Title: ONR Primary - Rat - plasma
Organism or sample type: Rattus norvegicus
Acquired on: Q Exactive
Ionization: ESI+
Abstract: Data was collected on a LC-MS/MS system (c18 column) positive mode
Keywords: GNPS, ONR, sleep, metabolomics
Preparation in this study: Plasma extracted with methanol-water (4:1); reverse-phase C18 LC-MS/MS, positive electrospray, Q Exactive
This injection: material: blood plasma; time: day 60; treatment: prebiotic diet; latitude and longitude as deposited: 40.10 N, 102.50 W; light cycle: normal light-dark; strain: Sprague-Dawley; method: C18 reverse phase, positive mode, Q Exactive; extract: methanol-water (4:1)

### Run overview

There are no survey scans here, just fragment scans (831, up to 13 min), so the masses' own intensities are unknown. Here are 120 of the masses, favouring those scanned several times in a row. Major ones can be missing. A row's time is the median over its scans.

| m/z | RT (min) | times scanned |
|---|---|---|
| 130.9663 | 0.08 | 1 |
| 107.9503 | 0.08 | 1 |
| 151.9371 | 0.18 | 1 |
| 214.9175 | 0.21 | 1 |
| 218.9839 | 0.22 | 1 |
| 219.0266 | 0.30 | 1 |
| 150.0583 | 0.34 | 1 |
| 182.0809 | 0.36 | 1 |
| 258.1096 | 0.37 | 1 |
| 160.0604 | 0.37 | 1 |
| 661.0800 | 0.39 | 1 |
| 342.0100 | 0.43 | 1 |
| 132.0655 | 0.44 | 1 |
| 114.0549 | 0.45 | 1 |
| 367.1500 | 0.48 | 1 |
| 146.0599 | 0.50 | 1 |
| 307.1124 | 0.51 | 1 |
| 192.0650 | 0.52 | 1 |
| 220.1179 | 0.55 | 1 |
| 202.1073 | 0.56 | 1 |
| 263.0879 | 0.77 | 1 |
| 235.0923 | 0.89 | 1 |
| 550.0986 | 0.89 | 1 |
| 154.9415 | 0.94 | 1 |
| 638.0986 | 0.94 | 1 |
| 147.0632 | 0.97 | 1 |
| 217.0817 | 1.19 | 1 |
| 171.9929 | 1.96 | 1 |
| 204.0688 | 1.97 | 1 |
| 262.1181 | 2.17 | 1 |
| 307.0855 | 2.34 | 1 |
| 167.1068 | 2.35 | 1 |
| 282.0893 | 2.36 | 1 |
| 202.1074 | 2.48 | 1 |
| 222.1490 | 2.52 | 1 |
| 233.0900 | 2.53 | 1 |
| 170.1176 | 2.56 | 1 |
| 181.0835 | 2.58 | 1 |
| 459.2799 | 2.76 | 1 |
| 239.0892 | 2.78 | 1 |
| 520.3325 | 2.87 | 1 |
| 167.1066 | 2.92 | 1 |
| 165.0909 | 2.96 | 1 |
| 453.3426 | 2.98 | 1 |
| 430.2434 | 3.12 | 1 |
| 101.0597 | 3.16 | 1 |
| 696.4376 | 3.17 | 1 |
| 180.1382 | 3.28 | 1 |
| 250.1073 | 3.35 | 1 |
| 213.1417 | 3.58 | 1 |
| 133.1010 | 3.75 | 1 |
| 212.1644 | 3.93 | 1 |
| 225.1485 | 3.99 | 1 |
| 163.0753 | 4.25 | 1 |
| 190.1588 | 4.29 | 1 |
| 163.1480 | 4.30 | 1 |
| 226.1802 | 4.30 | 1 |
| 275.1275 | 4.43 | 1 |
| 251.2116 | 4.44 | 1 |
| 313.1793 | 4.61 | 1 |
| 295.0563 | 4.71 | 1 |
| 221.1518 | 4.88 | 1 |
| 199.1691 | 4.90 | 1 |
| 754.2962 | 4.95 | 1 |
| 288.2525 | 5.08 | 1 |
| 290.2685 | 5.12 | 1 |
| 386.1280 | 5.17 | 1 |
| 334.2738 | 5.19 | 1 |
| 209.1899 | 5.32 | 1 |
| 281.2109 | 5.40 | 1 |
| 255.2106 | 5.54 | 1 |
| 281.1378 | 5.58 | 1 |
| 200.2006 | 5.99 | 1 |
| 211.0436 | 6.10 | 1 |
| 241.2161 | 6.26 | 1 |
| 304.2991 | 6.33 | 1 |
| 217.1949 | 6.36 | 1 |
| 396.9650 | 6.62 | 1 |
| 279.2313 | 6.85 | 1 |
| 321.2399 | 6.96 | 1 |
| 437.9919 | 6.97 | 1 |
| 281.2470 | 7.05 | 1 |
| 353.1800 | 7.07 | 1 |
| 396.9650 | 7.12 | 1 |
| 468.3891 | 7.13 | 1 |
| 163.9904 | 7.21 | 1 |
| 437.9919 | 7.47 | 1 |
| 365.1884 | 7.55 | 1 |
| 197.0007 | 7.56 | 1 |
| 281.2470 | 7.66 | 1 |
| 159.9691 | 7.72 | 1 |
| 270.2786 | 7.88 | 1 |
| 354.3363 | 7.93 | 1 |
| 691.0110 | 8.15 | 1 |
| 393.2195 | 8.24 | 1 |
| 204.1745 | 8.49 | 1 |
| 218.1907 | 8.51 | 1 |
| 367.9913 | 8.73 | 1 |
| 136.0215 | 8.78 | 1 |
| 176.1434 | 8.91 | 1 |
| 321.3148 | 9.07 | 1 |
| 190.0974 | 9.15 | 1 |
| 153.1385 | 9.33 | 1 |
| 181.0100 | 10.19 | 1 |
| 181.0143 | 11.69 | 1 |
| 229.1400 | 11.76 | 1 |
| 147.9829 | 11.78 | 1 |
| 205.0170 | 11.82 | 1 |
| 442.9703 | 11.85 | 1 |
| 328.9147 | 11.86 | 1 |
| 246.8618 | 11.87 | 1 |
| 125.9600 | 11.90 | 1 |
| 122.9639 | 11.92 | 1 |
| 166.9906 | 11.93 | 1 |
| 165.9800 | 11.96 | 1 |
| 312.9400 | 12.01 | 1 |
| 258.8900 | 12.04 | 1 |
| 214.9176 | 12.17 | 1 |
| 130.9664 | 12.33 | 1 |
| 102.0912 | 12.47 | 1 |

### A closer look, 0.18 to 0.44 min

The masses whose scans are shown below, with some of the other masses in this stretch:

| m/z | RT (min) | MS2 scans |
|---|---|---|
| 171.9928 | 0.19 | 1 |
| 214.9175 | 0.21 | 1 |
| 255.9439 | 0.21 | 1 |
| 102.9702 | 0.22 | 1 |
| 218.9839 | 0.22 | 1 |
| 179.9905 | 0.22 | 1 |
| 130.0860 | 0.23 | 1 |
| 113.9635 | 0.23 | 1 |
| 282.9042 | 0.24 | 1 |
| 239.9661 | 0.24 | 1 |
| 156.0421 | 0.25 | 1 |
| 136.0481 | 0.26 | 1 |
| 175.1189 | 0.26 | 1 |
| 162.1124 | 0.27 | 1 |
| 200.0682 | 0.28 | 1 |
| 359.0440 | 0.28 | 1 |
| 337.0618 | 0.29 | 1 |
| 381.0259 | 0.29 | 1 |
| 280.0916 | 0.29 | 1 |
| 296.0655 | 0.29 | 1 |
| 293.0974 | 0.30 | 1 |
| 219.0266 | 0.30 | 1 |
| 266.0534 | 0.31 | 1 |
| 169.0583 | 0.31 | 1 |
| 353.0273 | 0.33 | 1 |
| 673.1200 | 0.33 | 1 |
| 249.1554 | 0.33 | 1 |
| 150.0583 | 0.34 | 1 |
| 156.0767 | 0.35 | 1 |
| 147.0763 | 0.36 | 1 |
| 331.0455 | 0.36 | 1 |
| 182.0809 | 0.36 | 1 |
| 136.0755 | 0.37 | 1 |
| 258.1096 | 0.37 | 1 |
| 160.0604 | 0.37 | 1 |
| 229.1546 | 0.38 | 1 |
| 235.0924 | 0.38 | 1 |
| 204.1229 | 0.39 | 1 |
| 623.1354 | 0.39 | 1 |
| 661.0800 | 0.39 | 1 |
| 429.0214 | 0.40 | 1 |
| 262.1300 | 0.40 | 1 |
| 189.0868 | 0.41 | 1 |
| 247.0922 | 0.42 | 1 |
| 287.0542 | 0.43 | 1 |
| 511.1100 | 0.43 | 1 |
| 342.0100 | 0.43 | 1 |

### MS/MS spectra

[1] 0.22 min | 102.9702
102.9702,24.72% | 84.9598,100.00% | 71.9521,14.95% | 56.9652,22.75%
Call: Likely inorganic or metal-containing ion. Confidence 0.80.

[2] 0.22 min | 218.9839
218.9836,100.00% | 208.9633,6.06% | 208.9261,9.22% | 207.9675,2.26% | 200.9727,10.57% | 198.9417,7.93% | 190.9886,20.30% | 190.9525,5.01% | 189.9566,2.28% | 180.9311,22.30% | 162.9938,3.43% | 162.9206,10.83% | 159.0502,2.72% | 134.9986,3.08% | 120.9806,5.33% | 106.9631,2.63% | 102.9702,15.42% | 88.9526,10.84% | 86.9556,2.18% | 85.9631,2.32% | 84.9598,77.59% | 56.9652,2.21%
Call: Likely inorganic or metal-containing ion. Confidence 0.80.

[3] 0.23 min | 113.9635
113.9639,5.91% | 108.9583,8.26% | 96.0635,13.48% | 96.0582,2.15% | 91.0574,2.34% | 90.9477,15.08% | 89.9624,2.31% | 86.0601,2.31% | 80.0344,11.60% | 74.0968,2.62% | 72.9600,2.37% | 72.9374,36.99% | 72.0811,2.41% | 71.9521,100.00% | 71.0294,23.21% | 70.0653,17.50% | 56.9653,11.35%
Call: Reads as iron adduct ion (FeC2H4NO+). Confidence 0.97.

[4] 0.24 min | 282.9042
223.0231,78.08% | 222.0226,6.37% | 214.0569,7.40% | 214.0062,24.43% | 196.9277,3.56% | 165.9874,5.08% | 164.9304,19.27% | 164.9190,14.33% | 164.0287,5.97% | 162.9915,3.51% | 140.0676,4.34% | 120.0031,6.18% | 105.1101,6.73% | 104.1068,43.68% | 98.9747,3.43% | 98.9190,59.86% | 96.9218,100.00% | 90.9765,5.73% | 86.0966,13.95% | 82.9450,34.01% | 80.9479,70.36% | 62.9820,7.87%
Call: Likely inorganic or metal-containing ion. A better scan would help confirm this. Confidence 0.78.

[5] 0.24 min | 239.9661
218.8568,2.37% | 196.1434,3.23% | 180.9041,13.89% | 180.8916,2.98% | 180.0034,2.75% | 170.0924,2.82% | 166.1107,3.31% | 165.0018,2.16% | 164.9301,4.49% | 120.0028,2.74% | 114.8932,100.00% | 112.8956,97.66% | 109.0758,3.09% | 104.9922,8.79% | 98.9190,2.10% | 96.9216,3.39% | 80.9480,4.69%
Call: Likely inorganic or metal-containing ion. Confidence 0.80.

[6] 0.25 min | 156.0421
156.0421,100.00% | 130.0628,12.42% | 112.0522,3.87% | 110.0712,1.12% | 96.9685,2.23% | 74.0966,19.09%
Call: Likely inorganic or metal-containing ion. A better scan would help confirm this. Confidence 0.78.

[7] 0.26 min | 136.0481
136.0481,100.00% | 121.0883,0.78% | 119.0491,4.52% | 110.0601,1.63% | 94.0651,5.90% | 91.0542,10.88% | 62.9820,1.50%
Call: No confident match or formula.

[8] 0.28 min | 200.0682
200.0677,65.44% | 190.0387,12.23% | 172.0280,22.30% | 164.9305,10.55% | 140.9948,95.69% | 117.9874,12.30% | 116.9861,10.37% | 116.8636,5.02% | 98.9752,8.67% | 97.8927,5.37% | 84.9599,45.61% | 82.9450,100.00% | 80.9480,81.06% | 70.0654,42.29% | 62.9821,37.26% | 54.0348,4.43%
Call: Composition C7H15KNO3+; not identified further. Another ion of the same compound would help confirm this.

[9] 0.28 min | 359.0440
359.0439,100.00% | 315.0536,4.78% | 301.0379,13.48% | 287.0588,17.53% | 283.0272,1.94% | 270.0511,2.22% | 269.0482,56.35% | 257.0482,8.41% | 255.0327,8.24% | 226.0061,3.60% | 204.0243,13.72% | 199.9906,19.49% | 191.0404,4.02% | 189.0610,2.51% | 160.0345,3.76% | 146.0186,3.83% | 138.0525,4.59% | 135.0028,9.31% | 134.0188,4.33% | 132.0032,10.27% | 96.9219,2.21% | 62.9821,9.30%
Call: Formula candidates: C15H11N4O5S+, score 0.63. If right, neutral C15H10N4O5S, [M+H]+. Assuming C15H11N4O5S+: fragments: 315.0536 C14H11N4O3S+, 301.0379 C13H9N4O3S+, 287.0588 C13H11N4O2S+, 269.0482 C13H9N4OS+, 257.0482 C12H9N4OS+, 135.0028 C2H3N2O5+.

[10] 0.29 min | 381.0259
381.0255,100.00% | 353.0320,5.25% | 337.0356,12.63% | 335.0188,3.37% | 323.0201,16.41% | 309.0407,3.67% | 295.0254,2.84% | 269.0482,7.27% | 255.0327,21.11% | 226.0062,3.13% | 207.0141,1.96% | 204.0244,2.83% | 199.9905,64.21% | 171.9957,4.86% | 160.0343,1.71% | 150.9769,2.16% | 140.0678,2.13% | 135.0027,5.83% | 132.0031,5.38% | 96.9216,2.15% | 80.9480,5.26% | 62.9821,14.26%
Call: Ion formula probably C14H10ClF4N2O4+. Confidence 0.64.
Peaks:
226.0062 = C10H6ClFNO2+ (C4H4F3NO2 lost)
255.0327 = C11H9ClFN2O2+ (C3HF3O2 lost)
295.0254 = C11H8ClF4N2O+ (C3H2O3 lost)
309.0407 = C12H10ClF4N2O+ (C2O3 lost)
323.0201 = C12H8ClF4N2O2+ (C2H2O2 lost)
337.0356 = C13H10ClF4N2O2+ (CO2 lost)
353.0320 = C13H10ClF4N2O3+ (CO lost)
381.0255 = precursor
Candidates for C14H9ClF4N2O4 [M+H]+, with the chance of each:
23% flufenpyr, Cc1c(C(F)(F)F)cnn(-c2cc(OCC(=O)O)c(Cl)cc2F)c1=O
77% something else

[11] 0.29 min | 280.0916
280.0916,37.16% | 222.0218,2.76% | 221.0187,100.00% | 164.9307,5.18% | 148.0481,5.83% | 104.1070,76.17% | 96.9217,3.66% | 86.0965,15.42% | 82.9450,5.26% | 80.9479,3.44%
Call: Likely Glycero-3-phosphocholine, C[N+](C)(C)CCOP(=O)([O-])OCC(O)CO (C8H20NO6P, [M+Na]+). Confidence 0.86. Class: Glycerophospholipids.
Peaks:
86.0965 = C5H12N+ (C3H8NaO6P lost)
104.1070 = C5H14NO+ choline
221.0187 = C5H11NaO6P+ (*CCOP(=O)([O-])OCC(O)CO)
280.0916 = precursor
Candidates for C8H20NO6P [M+Na]+, with the chance of each:
86% Glycero-3-phosphocholine, C[N+](C)(C)CCOP(=O)([O-])OCC(O)CO
3% beta-glycerylphosphocholine, C[N+](C)(C)CCOP(=O)([O-])OC(CO)CO
11% something else

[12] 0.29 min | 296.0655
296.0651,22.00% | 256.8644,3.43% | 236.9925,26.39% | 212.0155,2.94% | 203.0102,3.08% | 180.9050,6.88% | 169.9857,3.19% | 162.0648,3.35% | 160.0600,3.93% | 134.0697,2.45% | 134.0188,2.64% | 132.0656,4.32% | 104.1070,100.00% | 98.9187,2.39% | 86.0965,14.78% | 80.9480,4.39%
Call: Elutes with scan 11, and together they fit one molecule, C8H20NO6P, as [M+Na]+ there and [M+K]+ here. Best structure, with high confidence: Glycero-3-phosphocholine, C[N+](C)(C)CCOP(=O)([O-])OCC(O)CO (C8H20NO6P, [M+K]+). Confidence 0.93. Class: Glycerophospholipids.
Peaks:
86.0965 = C5H12N+
104.1070 = C5H14NO+ choline
132.0656 = C5H10NO3+
236.9925 = C5H11KO6P+ (*CCOP(=O)([O-])OCC(O)CO)
296.0651 = precursor
Candidates for C8H20NO6P [M+K]+, with the chance of each:
93% Glycero-3-phosphocholine, C[N+](C)(C)CCOP(=O)([O-])OCC(O)CO
7% something else

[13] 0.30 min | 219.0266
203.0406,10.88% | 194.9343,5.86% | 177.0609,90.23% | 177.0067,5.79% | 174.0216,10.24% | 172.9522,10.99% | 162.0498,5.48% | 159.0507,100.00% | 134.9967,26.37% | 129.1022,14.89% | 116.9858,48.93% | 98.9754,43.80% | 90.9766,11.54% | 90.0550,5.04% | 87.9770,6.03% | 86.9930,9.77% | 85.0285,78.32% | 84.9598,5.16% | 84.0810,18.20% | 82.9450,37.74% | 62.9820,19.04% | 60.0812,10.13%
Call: Fragments with one fitting formula: 90.0550 C3H8NO2+, 85.0285 C4H5O2+. Possible markers: 85.0285 (the acylcarnitine marker).

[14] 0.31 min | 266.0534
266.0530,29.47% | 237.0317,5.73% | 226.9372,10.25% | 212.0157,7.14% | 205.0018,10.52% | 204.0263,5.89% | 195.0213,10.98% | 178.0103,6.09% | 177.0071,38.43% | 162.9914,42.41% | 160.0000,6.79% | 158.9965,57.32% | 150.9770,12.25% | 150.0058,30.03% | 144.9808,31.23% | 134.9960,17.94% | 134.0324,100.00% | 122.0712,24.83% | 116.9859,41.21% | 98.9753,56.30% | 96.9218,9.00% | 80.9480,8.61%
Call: Ion formula probably C9H13KN3O4+. A better scan would help confirm this.

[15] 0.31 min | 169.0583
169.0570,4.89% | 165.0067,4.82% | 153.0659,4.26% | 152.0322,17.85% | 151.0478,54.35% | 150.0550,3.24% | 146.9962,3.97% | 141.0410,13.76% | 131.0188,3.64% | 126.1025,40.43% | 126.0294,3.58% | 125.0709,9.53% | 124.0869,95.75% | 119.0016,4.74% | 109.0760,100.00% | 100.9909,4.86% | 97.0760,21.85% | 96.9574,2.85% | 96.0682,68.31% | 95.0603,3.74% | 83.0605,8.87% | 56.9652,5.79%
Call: Composition C5H10N2NaO3+; not identified further. Some main peaks are unassigned, so the spectrum may be mixed.

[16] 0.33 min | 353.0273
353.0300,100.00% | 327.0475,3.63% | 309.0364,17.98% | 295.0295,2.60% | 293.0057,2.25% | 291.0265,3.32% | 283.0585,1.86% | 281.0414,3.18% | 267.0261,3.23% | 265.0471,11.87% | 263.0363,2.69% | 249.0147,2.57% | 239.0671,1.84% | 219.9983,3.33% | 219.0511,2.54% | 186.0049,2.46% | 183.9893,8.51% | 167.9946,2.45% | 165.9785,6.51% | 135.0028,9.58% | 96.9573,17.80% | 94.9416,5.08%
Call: Mass differences fit CO2 to 309.0364, C2H4O2 to 293.0057, C3H2O3 to 267.0261.

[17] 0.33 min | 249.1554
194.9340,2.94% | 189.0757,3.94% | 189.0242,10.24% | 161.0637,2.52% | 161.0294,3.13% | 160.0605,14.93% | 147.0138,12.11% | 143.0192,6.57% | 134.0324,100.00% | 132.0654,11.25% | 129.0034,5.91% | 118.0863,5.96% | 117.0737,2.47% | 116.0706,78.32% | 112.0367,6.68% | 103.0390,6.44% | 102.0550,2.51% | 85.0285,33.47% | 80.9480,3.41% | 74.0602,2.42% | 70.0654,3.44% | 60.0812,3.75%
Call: Fragments with one fitting formula: 160.0605 C6H10NO4+, 132.0654 C5H10NO3+, 118.0863 C5H12NO2+, 116.0706 C5H10NO2+, 85.0285 C4H5O2+. Possible markers: 85.0285 (the acylcarnitine marker).

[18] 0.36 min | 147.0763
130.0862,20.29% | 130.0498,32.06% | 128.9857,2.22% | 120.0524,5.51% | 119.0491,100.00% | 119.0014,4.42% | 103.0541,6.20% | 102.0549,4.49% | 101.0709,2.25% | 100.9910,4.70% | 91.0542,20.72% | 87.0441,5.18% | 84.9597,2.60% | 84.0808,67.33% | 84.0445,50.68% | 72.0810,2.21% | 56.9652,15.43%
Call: Composition C5H11N2O3+; not identified further.

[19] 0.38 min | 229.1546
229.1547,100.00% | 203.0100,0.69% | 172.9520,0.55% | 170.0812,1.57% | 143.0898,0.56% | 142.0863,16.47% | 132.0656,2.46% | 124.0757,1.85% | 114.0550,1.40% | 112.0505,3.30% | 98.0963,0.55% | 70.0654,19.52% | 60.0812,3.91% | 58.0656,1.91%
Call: Composition C11H21N2O3+; not identified further. Confidence 0.99. Class: Carboxylic acids and derivatives.
Peaks:
58.0656 = C3H8N+ (C8H13NO3 lost)
60.0812 = C3H10N+ (C8H11NO3 lost)
70.0654 = C4H8N+ (C7H13NO3 lost)
114.0550 = C5H8NO2+ (C6H13NO lost)
124.0757 = C7H10NO+ (C4H11NO2 lost)
132.0656 = C5H10NO3+ (C6H11N lost)
142.0863 = C7H12NO2+ (C4H9NO lost)
170.0812 = C8H12NO3+ (C3H9N lost)
229.1547 = precursor

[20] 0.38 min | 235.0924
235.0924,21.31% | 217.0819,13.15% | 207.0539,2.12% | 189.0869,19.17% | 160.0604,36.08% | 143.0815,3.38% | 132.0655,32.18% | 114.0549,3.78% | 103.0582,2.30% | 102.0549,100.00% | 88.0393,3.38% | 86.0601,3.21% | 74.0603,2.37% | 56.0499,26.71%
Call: [M+H]+ of C8H14N2O6; a weak lead is Ethylenediaminetriacetic acid, O=C(O)CNCCN(CC(=O)O)CC(=O)O or something close to it. Confidence 0.51. Class: Carboxylic acids and derivatives.
Peaks:
56.0499 = C3H6N+ (C5H9NO6 lost)
102.0549 = C4H8NO2+ (C4H7NO4 lost)
132.0655 = C5H10NO3+ (C3H5NO3 lost)
160.0604 = C6H10NO4+ (C2H5NO2 lost)
189.0869 = C7H13N2O4+ (CH2O2 lost)
217.0819 = C8H13N2O5+ (H2O lost)
235.0924 = precursor
Candidates for C8H14N2O6 [M+H]+, with the chance of each:
41% Ethylenediaminetriacetic acid, O=C(O)CNCCN(CC(=O)O)CC(=O)O
59% something else

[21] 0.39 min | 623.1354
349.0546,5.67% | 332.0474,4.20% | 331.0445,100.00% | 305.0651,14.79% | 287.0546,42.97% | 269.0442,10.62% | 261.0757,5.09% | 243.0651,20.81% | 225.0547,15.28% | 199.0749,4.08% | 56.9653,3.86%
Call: Formula candidates: C26H27N2O16+, score 0.34; C24H32O17P+, score 0.20; C29H28NaO14+, score 0.12.

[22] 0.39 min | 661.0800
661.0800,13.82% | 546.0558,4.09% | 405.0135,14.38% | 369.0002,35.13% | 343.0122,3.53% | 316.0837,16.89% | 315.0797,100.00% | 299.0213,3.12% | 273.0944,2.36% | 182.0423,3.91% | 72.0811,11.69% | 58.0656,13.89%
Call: Fragments with one fitting formula: 72.0811 C4H10N+, 58.0656 C3H8N+.

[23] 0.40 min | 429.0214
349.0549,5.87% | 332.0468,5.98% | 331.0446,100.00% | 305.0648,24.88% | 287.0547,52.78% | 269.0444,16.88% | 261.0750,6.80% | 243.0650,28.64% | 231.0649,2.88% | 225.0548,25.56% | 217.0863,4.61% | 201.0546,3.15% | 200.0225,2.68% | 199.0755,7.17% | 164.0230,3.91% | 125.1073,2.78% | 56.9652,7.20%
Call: Mass differences fit H3PO4 to 331.0446. Formula candidates: C16H14O12P+, score 0.26; C18H14KO10+, score 0.09; C17H14ClO11+, score 0.09.

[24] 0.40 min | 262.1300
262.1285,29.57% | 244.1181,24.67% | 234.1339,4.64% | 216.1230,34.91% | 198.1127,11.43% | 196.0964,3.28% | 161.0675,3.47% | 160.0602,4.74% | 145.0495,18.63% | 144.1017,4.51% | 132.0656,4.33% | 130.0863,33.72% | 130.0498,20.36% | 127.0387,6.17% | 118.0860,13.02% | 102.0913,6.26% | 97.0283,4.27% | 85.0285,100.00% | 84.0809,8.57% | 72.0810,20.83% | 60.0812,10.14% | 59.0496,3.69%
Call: Ion formula probably C11H20NO6+. Confidence 0.80.
Peaks:
60.0812 = C3H10N+
72.0810 = C4H10N+ (C7H10O6 lost)
84.0809 = C5H10N+ (C6H10O6 lost)
85.0285 = C4H5O2+ (C7H15NO4 lost)
97.0283 = C5H5O2+ (C6H15NO4 lost)
102.0913 = C5H12NO+ (C6H8O5 lost)
118.0860 = C5H12NO2+ (C6H8O4 lost)
127.0387 = C6H7O3+ (C5H13NO3 lost)
130.0498 = C5H8NO3+ (C6H12O3 lost)
130.0863 = C6H12NO2+ (C5H8O4 lost)
132.0656 = C5H10NO3+ (C6H10O3 lost)
144.1017 = C7H14NO2+ (C4H6O4 lost)
145.0495 = C6H9O4+ (C5H11NO2 lost)
160.0602 = C6H10NO4+ (C5H10O2 lost)
198.1127 = C10H16NO3+ (CH2O2 + H2O lost)
216.1230 = C10H18NO4+ (CH2O2 lost)
234.1339 = C10H20NO5+ (CO lost)
244.1181 = C11H18NO5+ (H2O lost)
262.1285 = precursor

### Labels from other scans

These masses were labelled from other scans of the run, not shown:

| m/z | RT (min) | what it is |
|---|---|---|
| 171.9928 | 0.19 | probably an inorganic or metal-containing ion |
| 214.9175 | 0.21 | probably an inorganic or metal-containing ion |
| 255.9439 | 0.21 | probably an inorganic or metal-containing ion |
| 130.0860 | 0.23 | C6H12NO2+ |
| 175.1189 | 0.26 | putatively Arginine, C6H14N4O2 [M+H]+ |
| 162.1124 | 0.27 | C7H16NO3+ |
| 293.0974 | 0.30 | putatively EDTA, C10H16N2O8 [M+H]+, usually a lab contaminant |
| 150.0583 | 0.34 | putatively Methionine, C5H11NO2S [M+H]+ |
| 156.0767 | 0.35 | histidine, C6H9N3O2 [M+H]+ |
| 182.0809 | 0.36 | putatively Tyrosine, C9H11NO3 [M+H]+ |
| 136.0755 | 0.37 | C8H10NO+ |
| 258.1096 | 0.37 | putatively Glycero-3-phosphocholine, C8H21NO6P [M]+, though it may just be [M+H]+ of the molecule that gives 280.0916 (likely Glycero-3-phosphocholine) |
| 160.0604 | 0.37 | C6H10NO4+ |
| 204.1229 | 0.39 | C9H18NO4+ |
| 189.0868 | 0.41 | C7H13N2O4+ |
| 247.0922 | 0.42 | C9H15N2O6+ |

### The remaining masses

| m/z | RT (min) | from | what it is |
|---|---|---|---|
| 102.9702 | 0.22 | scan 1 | probably an inorganic or metal-containing ion |
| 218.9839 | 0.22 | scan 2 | probably an inorganic or metal-containing ion |
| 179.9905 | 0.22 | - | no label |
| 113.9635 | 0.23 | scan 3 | probably an iron adduct ion |
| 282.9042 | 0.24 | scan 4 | probably an inorganic or metal-containing ion |
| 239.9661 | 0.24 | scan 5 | probably an inorganic or metal-containing ion |
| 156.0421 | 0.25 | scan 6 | probably an inorganic or metal-containing ion |
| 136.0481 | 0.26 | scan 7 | no label |
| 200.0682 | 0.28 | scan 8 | probably C7H15KNO3+ |
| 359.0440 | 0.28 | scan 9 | no label |
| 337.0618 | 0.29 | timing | probably [M+2Na-H]+ of the molecule that gives 293.0974 (putatively EDTA), usually a lab contaminant |
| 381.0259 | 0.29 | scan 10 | tentatively C14H10ClF4N2O4+ |
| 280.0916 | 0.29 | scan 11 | likely Glycero-3-phosphocholine, C8H20NO6P [M+Na]+ |
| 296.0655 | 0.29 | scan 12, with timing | probably [M+K]+ of the molecule that gives 280.0916 (likely Glycero-3-phosphocholine) |
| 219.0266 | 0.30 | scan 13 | no label |
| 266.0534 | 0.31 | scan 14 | tentatively C9H13KN3O4+ |
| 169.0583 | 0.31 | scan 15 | probably C5H10N2NaO3+ (the spectrum may be mixed) |
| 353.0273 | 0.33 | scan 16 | no label |
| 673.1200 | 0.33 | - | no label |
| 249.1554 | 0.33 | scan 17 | no label |
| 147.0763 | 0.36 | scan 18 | probably C5H11N2O3+ |
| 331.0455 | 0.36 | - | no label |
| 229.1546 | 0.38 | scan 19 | C11H21N2O3+ |
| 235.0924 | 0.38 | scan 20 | tentatively Ethylenediaminetriacetic acid or an isomer, C8H14N2O6 [M+H]+ |
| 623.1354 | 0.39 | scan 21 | no label |
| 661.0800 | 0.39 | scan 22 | no label |
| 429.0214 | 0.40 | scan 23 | no label |
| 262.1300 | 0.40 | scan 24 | tentatively C11H20NO6+ |
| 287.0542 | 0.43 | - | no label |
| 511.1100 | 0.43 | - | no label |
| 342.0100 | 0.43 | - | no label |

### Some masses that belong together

- At 0.29 min, 2 masses probably come from one molecule, likely Glycero-3-phosphocholine (C8H20NO6P): 280.0916 [M+Na]+ and 296.0655 [M+K]+.
- At 0.30 min, 2 masses probably come from one molecule, putatively EDTA (C10H16N2O8), usually a lab contaminant: 293.0974 [M+H]+ and 337.0618 [M+2Na-H]+.